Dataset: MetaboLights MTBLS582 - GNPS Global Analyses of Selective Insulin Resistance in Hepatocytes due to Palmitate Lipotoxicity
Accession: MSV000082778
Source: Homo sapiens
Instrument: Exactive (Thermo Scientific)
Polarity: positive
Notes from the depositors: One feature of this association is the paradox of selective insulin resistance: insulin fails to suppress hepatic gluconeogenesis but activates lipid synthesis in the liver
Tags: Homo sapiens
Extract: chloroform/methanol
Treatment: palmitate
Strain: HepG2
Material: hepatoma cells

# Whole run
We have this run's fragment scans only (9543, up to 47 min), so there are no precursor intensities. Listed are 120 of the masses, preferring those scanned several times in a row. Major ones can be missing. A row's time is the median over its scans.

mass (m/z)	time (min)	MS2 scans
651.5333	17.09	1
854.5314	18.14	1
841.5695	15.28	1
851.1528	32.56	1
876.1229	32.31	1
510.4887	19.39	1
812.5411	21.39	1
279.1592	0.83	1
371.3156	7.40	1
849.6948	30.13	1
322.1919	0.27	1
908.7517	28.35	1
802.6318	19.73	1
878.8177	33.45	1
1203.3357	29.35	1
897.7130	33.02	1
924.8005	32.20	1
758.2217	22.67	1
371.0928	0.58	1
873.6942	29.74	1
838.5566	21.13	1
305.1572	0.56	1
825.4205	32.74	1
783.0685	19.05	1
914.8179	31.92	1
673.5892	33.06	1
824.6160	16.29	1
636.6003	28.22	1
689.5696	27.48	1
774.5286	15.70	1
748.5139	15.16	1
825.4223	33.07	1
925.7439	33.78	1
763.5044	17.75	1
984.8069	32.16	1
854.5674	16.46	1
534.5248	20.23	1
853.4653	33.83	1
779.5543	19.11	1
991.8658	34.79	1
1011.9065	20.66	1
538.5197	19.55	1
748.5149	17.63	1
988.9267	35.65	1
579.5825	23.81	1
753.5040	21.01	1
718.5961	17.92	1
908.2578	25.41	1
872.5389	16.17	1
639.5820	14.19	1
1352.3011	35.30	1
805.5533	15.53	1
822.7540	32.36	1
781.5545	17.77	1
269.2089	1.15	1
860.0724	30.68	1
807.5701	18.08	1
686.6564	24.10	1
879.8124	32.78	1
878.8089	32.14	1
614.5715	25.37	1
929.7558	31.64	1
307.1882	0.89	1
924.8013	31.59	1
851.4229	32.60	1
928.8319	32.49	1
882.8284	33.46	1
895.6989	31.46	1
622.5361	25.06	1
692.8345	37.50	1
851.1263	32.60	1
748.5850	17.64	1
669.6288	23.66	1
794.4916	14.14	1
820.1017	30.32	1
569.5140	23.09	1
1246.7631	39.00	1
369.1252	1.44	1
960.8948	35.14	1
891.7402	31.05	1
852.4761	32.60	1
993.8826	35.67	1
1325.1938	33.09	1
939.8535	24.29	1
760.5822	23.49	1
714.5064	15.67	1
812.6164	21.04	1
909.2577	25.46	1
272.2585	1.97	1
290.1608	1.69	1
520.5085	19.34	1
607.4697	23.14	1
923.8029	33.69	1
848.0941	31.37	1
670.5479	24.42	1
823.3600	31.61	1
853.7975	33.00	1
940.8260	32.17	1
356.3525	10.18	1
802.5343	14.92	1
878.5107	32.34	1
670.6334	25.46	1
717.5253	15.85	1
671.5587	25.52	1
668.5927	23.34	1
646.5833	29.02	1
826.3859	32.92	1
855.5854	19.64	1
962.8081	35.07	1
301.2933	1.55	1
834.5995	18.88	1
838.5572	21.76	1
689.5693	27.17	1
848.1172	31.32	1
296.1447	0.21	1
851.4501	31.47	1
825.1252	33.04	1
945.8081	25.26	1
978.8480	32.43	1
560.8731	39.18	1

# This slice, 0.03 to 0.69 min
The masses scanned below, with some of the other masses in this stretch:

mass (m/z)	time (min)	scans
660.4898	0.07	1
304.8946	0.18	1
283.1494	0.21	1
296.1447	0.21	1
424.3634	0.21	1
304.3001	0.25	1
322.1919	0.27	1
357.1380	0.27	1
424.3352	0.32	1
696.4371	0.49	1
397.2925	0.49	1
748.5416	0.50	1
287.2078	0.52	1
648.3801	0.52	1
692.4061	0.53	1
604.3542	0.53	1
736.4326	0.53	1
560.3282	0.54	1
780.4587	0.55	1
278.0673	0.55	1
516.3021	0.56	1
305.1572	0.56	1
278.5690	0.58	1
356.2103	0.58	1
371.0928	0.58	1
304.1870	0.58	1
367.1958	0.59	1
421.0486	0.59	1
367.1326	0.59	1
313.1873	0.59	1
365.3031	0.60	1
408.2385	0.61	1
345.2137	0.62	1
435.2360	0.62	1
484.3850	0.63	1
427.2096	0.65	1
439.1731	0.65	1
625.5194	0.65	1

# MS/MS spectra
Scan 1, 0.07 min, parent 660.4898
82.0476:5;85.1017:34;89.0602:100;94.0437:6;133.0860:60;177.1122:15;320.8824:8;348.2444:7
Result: [M+NH4]+ of C32H66O12; a weak lead is CCCCCCCCCCOCCOCCOCCOCCOCCOCCOCCOCCOCCOCCOCCO or something close to it. Class: Organooxygen compounds.
Annotated peaks: m/z 85.1017 C6H13+; m/z 89.0602 C4H9O2+; m/z 133.0860 C6H13O3+; m/z 177.1122 C8H17O4+
Candidates for C32H66O12 [M+NH4]+, with the chance of each: CCCCCCCCCCOCCOCCOCCOCCOCCOCCOCCOCCOCCOCCOCCO (0.35); other (0.65)

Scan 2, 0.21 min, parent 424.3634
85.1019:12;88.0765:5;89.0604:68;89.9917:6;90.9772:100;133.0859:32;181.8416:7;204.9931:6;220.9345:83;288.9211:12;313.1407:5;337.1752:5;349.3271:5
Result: Ion formula probably C22H50NO6+. Some main peaks are unassigned, so the spectrum may be mixed.

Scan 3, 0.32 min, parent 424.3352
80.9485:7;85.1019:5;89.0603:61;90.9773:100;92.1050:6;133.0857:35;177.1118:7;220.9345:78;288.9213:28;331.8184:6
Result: Low-mass fragments fit 89.0603 C4H9O2+, 85.1019 C6H13+. Possible markers: 89.0603 (polyethylene glycol unit). No confident formula. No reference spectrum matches.

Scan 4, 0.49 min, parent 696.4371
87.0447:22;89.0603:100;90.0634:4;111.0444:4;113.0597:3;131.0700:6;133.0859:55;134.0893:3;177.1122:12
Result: Likely HO-PEG15-OH, OCCOCCOCCOCCOCCOCCOCCOCCOCCOCCOCCOCCOCCOCCOCCO (C30H62O16, [M+NH4]+). Class: Organooxygen compounds.
Annotated peaks: m/z 87.0447 C4H7O2+; m/z 89.0603 C4H9O2+ (*CCOCCO); m/z 131.0700 C6H11O3+; m/z 133.0859 C6H13O3+ (*CCOCCOCCO); m/z 177.1122 C8H17O4+ (*CCOCCOCCOCCO)
Candidates for C30H62O16 [M+NH4]+, with the chance of each: HO-PEG15-OH, OCCOCCOCCOCCOCCOCCOCCOCCOCCOCCOCCOCCOCCOCCOCCO (0.88); other (0.12)

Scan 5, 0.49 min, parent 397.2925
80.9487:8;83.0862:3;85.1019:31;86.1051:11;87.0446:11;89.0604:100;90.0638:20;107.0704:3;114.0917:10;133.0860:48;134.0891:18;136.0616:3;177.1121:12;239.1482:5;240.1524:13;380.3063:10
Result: Low-mass fragments fit 114.0917 C6H12NO+, 89.0604 C4H9O2+, 87.0446 C4H7O2+, 85.1019 C6H13+. Possible markers: 89.0604 (polyethylene glycol unit). No confident formula. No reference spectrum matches.

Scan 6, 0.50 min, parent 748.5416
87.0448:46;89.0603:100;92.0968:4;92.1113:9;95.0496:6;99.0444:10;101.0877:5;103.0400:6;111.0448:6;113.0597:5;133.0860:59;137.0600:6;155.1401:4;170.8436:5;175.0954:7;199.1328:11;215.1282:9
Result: Ion C36H78NO14+, likely [M+NH4]+ of C36H74O14; structure open. Class: Organooxygen compounds.
Annotated peaks: m/z 87.0448 C4H7O2+; m/z 89.0603 C4H9O2+; m/z 95.0496 C6H7O+; m/z 99.0444 C5H7O2+; m/z 103.0400 C4H7O3+; m/z 111.0448 C6H7O2+; m/z 113.0597 C6H9O2+; m/z 133.0860 C6H13O3+; m/z 137.0600 C8H9O2+; m/z 199.1328 C11H19O3+; m/z 215.1282 C11H19O4+
Candidates for C36H74O14 [M+NH4]+, with the chance of each: CCCCCCCCCCOCCOCCOCCOCCOCCOCCOCCOCCOCCOCCOCCOCCOCCO (0.48); other (0.52)

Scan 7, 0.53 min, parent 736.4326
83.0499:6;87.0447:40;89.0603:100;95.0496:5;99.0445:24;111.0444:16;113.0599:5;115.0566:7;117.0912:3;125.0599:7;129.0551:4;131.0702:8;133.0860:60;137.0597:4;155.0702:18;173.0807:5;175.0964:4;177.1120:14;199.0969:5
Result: Ion C32H66NO17+, likely [M+NH4]+ of C32H62O17; structure open.
Annotated peaks: m/z 83.0499 C5H7O+; m/z 87.0447 C4H7O2+; m/z 89.0603 C4H9O2+; m/z 95.0496 C6H7O+; m/z 99.0445 C5H7O2+; m/z 111.0444 C6H7O2+; m/z 113.0599 C6H9O2+; m/z 125.0599 C7H9O2+; m/z 129.0551 C6H9O3+; m/z 131.0702 C6H11O3+; m/z 133.0860 C6H13O3+; m/z 155.0702 C8H11O3+; m/z 173.0807 C8H13O4+; m/z 177.1120 C8H17O4+; m/z 199.0969 C10H15O4+
Candidates for C32H62O17 [M+NH4]+, with the chance of each: OCCOCCOCCOCCOCCOCCOCCOC1COC2C(OCCOCCOCCOCCOCCOCCO)COC12 (in silico) (0.12); other (0.88)

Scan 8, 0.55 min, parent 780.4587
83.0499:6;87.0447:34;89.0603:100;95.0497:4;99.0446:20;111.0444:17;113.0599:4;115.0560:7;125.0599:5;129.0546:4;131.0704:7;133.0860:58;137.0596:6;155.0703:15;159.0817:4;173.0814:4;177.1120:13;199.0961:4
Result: Low-mass fragments fit 131.0704 C6H11O3+, 125.0599 C7H9O2+, 111.0444 C6H7O2+, 99.0446 C5H7O2+, 89.0603 C4H9O2+, 87.0447 C4H7O2+, 83.0499 C5H7O+. Possible markers: 89.0603 (polyethylene glycol unit). No confident formula. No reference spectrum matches.

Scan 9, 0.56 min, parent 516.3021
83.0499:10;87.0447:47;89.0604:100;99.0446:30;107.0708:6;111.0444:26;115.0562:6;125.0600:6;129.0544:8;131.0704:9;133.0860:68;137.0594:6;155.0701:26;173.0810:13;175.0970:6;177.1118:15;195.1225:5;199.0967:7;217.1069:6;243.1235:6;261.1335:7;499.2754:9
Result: Ion formula probably C22H46NO12+.
Annotated peaks: m/z 83.0499 C5H7O+; m/z 87.0447 C4H7O2+; m/z 89.0604 C4H9O2+; m/z 99.0446 C5H7O2+; m/z 107.0708 C4H11O3+; m/z 111.0444 C6H7O2+; m/z 125.0600 C7H9O2+; m/z 129.0544 C6H9O3+; m/z 131.0704 C6H11O3+; m/z 133.0860 C6H13O3+; m/z 137.0594 C8H9O2+; m/z 155.0701 C8H11O3+; m/z 173.0810 C8H13O4+; m/z 175.0970 C8H15O4+; m/z 199.0967 C10H15O4+; m/z 243.1235 C12H19O5+; m/z 261.1335 C12H21O6+; m/z 499.2754 C22H43O12+ (loss of NH3)
Candidates for C22H42O12 [M+NH4]+, with the chance of each: OCCOCCOCCOCCOC1COC2C(OCCOCCOCCOCCO)COC12 (0.28); O=C(CCCCC(=O)OCCOCCOCCOCCO)OCCOCCOCCOCCO (0.06); OCCOCCOCCOCCOCCOC1COC2C(OCCOCCOCCO)COC12 (in silico) (0.03); other (0.63)

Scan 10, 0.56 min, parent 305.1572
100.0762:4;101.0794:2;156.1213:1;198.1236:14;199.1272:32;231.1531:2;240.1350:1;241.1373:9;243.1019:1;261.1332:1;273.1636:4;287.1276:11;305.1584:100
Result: Composition C12H26NaO7+; not identified further. This ion alone may not settle the call.

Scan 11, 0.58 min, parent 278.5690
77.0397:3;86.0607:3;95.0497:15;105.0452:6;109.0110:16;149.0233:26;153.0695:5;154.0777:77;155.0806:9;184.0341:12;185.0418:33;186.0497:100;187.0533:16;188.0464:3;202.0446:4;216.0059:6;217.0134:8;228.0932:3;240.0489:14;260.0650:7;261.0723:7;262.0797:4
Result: No confident formula. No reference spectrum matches.

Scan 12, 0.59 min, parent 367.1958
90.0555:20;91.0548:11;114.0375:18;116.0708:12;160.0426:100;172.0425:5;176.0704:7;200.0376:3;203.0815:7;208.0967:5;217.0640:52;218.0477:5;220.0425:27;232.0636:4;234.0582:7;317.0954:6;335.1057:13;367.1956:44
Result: Low-mass fragments fit 116.0708 C5H10NO2+, 91.0548 C7H7+, 90.0555 C3H8NO2+. No confident formula. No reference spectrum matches.

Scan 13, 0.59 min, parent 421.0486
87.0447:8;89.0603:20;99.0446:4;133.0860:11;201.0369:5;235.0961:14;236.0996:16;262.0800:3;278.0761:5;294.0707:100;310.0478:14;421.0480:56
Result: Low-mass fragments fit 89.0603 C4H9O2+, 87.0447 C4H7O2+. Possible markers: 89.0603 (polyethylene glycol unit). No confident formula. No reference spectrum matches.

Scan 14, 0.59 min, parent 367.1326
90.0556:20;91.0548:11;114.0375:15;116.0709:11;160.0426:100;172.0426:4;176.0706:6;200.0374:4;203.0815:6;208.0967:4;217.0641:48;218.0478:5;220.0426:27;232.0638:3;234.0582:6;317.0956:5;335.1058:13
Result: Likely COC(=O)C(NC(=O)Cc1ccccc1)C1NC(C(=O)O)C(C)(C)S1 (C17H22N2O5S, [M+H]+). Class: Carboxylic acids and derivatives.
Annotated peaks: m/z 90.0556 C3H8NO2+; m/z 91.0548 C7H7+ benzyl/tropylium; m/z 114.0375 C5H8NS+; m/z 116.0709 C5H10NO2+; m/z 160.0426 C6H10NO2S+ (*C1NC(C(=O)O)C(C)(C)S1); m/z 172.0426 C7H10NO2S+ (loss of C10H13NO3); m/z 176.0706 C10H10NO2+ (loss of C7H13NO3S); m/z 203.0815 C11H11N2O2+ (loss of C6H12O3S); m/z 217.0641 C8H13N2O3S+ (loss of C9H10O2)
Candidates for C17H22N2O5S [M+H]+, with the chance of each: COC(=O)C(NC(=O)Cc1ccccc1)C1NC(C(=O)O)C(C)(C)S1 (0.72); other (0.28)

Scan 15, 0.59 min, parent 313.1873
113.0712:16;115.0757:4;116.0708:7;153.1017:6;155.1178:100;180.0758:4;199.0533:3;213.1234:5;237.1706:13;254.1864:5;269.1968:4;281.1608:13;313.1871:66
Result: Low-mass fragments fit 116.0708 C5H10NO2+, 113.0712 C5H9N2O+. No confident formula. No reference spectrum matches.

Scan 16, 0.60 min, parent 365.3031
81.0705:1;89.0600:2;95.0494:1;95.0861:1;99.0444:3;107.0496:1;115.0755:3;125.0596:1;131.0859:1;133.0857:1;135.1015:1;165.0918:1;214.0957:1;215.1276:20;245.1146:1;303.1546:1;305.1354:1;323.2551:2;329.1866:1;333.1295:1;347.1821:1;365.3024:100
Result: Low-mass fragments fit 165.0918 C10H13O2+, 115.0755 C6H11O2+, 99.0444 C5H7O2+, 89.0600 C4H9O2+. No confident formula. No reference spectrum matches.

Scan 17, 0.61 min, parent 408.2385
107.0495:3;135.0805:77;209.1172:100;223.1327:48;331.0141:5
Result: [M+NH4]+ of C22H30O6; best candidate, uncertain: COCC(O)COc1ccc(C(C)(C)c2ccc(OCC(O)CO)cc2)cc1. Class: Benzene and substituted derivatives.
Annotated peaks: m/z 135.0805 C9H11O+; m/z 209.1172 C12H17O3+ (loss of C10H17NO3)
Candidates for C22H30O6 [M+NH4]+, with the chance of each: COCC(O)COc1ccc(C(C)(C)c2ccc(OCC(O)CO)cc2)cc1 (0.61); COC(CO)COc1ccc(C(C)(C)c2ccc(OCC(O)CO)cc2)cc1 (0.05); other (0.34)

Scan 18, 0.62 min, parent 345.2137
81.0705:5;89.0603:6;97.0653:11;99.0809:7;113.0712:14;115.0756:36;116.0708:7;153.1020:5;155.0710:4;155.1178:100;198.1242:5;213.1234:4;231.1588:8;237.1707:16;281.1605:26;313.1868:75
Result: Low-mass fragments fit 116.0708 C5H10NO2+, 115.0756 C6H11O2+, 113.0712 C5H9N2O+, 99.0809 C6H11O+, 97.0653 C6H9O+, 89.0603 C4H9O2+, 81.0705 C6H9+. No confident formula. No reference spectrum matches.

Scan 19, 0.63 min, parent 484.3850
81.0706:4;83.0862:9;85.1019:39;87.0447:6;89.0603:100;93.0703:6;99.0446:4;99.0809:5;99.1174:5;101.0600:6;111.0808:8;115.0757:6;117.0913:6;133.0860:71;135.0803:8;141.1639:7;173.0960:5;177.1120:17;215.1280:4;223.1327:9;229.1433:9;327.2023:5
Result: [M+NH4]+ of C24H50O8; a weak lead is CCCCCCCCCCOCCOCCOCCOCCOCCOCCOCCO or something close to it. Class: Organooxygen compounds.
Annotated peaks: m/z 83.0862 C6H11+; m/z 85.1019 C6H13+; m/z 87.0447 C4H7O2+; m/z 89.0603 C4H9O2+; m/z 93.0703 C7H9+; m/z 99.0809 C6H11O+; m/z 99.1174 C7H15+; m/z 101.0600 C5H9O2+; m/z 111.0808 C7H11O+; m/z 115.0757 C6H11O2+; m/z 117.0913 C6H13O2+; m/z 133.0860 C6H13O3+; m/z 135.0803 C9H11O+; m/z 141.1639 C10H21+; m/z 173.0960 C12H13O+; m/z 177.1120 C8H17O4+; m/z 327.2023 C14H31O8+ (loss of C10H23N)
Candidates for C24H50O8 [M+NH4]+, with the chance of each: CCCCCCCCCCOCCOCCOCCOCCOCCOCCOCCO (0.36); other (0.64)

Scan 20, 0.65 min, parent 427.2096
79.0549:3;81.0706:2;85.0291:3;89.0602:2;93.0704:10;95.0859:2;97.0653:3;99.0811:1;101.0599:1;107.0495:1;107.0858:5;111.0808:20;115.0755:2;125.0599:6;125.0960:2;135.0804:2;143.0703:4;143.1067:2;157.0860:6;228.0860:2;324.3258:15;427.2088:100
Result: Ion C23H32NaO6+, likely [M+Na]+ of C23H32O6; structure open. This ion alone may not settle the call.
Annotated peaks: m/z 79.0549 C6H7+; m/z 81.0706 C6H9+; m/z 85.0291 C4H5O2+; m/z 93.0704 C7H9+; m/z 95.0859 C7H11+; m/z 97.0653 C6H9O+; m/z 99.0811 C6H11O+; m/z 101.0599 C5H9O2+; m/z 107.0495 C7H7O+; m/z 107.0858 C8H11+; m/z 111.0808 C7H11O+; m/z 115.0755 C6H11O2+; m/z 125.0599 C7H9O2+; m/z 125.0960 C8H13O+; m/z 135.0804 C9H11O+; m/z 143.0703 C7H11O3+; m/z 143.1067 C8H15O2+; m/z 157.0860 C8H13O3+; m/z 427.2088 precursor

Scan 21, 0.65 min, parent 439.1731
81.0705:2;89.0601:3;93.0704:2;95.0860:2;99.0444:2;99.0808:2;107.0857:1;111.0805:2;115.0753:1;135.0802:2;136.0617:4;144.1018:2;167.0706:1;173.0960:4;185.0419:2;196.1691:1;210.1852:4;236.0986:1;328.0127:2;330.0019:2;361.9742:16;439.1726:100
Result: Ion formula probably C23H28NaO7+.

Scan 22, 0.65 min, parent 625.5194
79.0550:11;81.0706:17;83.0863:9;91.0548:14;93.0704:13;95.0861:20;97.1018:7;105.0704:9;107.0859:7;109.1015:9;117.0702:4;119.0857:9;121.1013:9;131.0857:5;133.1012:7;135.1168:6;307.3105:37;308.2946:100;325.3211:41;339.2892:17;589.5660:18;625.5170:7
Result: Ion formula probably C41H69O4+. A better scan would help confirm this. Some main peaks are unassigned, so the spectrum may be mixed.

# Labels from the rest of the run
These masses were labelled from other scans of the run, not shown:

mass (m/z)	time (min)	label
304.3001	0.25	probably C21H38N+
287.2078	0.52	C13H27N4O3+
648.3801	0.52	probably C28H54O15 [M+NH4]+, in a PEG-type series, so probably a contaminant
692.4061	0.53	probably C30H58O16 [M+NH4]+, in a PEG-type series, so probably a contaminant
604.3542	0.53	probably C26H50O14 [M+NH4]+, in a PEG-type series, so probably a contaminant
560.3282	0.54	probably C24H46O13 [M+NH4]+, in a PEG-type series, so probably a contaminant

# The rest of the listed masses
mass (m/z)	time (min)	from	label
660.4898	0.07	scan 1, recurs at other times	tentatively CCCCCCCCCCOCCOCCOCCOCCOCCOCCOCCOCCOCCOCCOCCO or an isomer, C32H66O12 [M+NH4]+, usually a lab contaminant (perhaps background, or a peak's tail)
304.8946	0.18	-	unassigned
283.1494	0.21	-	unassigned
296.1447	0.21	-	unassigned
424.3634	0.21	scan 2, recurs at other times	tentatively C22H50NO6+ (the spectrum may be mixed) (perhaps background, or a peak's tail)
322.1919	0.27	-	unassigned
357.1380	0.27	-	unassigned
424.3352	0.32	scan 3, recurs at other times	unassigned (perhaps background, or a peak's tail)
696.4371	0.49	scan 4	likely HO-PEG15-OH, C30H62O16 [M+NH4]+, usually a lab contaminant
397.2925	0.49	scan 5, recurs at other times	unassigned (perhaps background, or a peak's tail)
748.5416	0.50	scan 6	probably C36H74O14 [M+NH4]+
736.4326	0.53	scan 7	probably C32H62O17 [M+NH4]+, in a PEG-type series, so probably a contaminant
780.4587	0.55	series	likely a PEG-type polymer or detergent, in a series with steps of C2H4O
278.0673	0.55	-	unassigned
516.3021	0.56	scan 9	tentatively C22H46NO12+, in a PEG-type series, so probably a contaminant
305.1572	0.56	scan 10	probably C12H26NaO7+
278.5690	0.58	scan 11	unassigned
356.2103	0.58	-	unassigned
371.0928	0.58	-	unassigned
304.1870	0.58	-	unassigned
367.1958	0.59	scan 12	unassigned
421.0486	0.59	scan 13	unassigned
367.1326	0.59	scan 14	likely COC(=O)C(NC(=O)Cc1ccccc1)C1NC(C(=O)O)C(C)(C)S1, C17H22N2O5S [M+H]+
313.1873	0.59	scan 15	unassigned
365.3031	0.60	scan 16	unassigned
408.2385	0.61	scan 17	tentatively COCC(O)COc1ccc(C(C)(C)c2ccc(OCC(O)CO)cc2)cc1, C22H30O6 [M+NH4]+, usually a lab contaminant
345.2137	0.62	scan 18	unassigned
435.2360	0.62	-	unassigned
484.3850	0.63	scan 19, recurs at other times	tentatively CCCCCCCCCCOCCOCCOCCOCCOCCOCCOCCO or an isomer, C24H50O8 [M+NH4]+, usually a lab contaminant (perhaps background, or a peak's tail)
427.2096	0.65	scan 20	probably C23H32O6 [M+Na]+
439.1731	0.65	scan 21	tentatively C23H28NaO7+
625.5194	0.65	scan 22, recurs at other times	tentatively C41H69O4+ (the spectrum may be mixed) (perhaps background, or a peak's tail)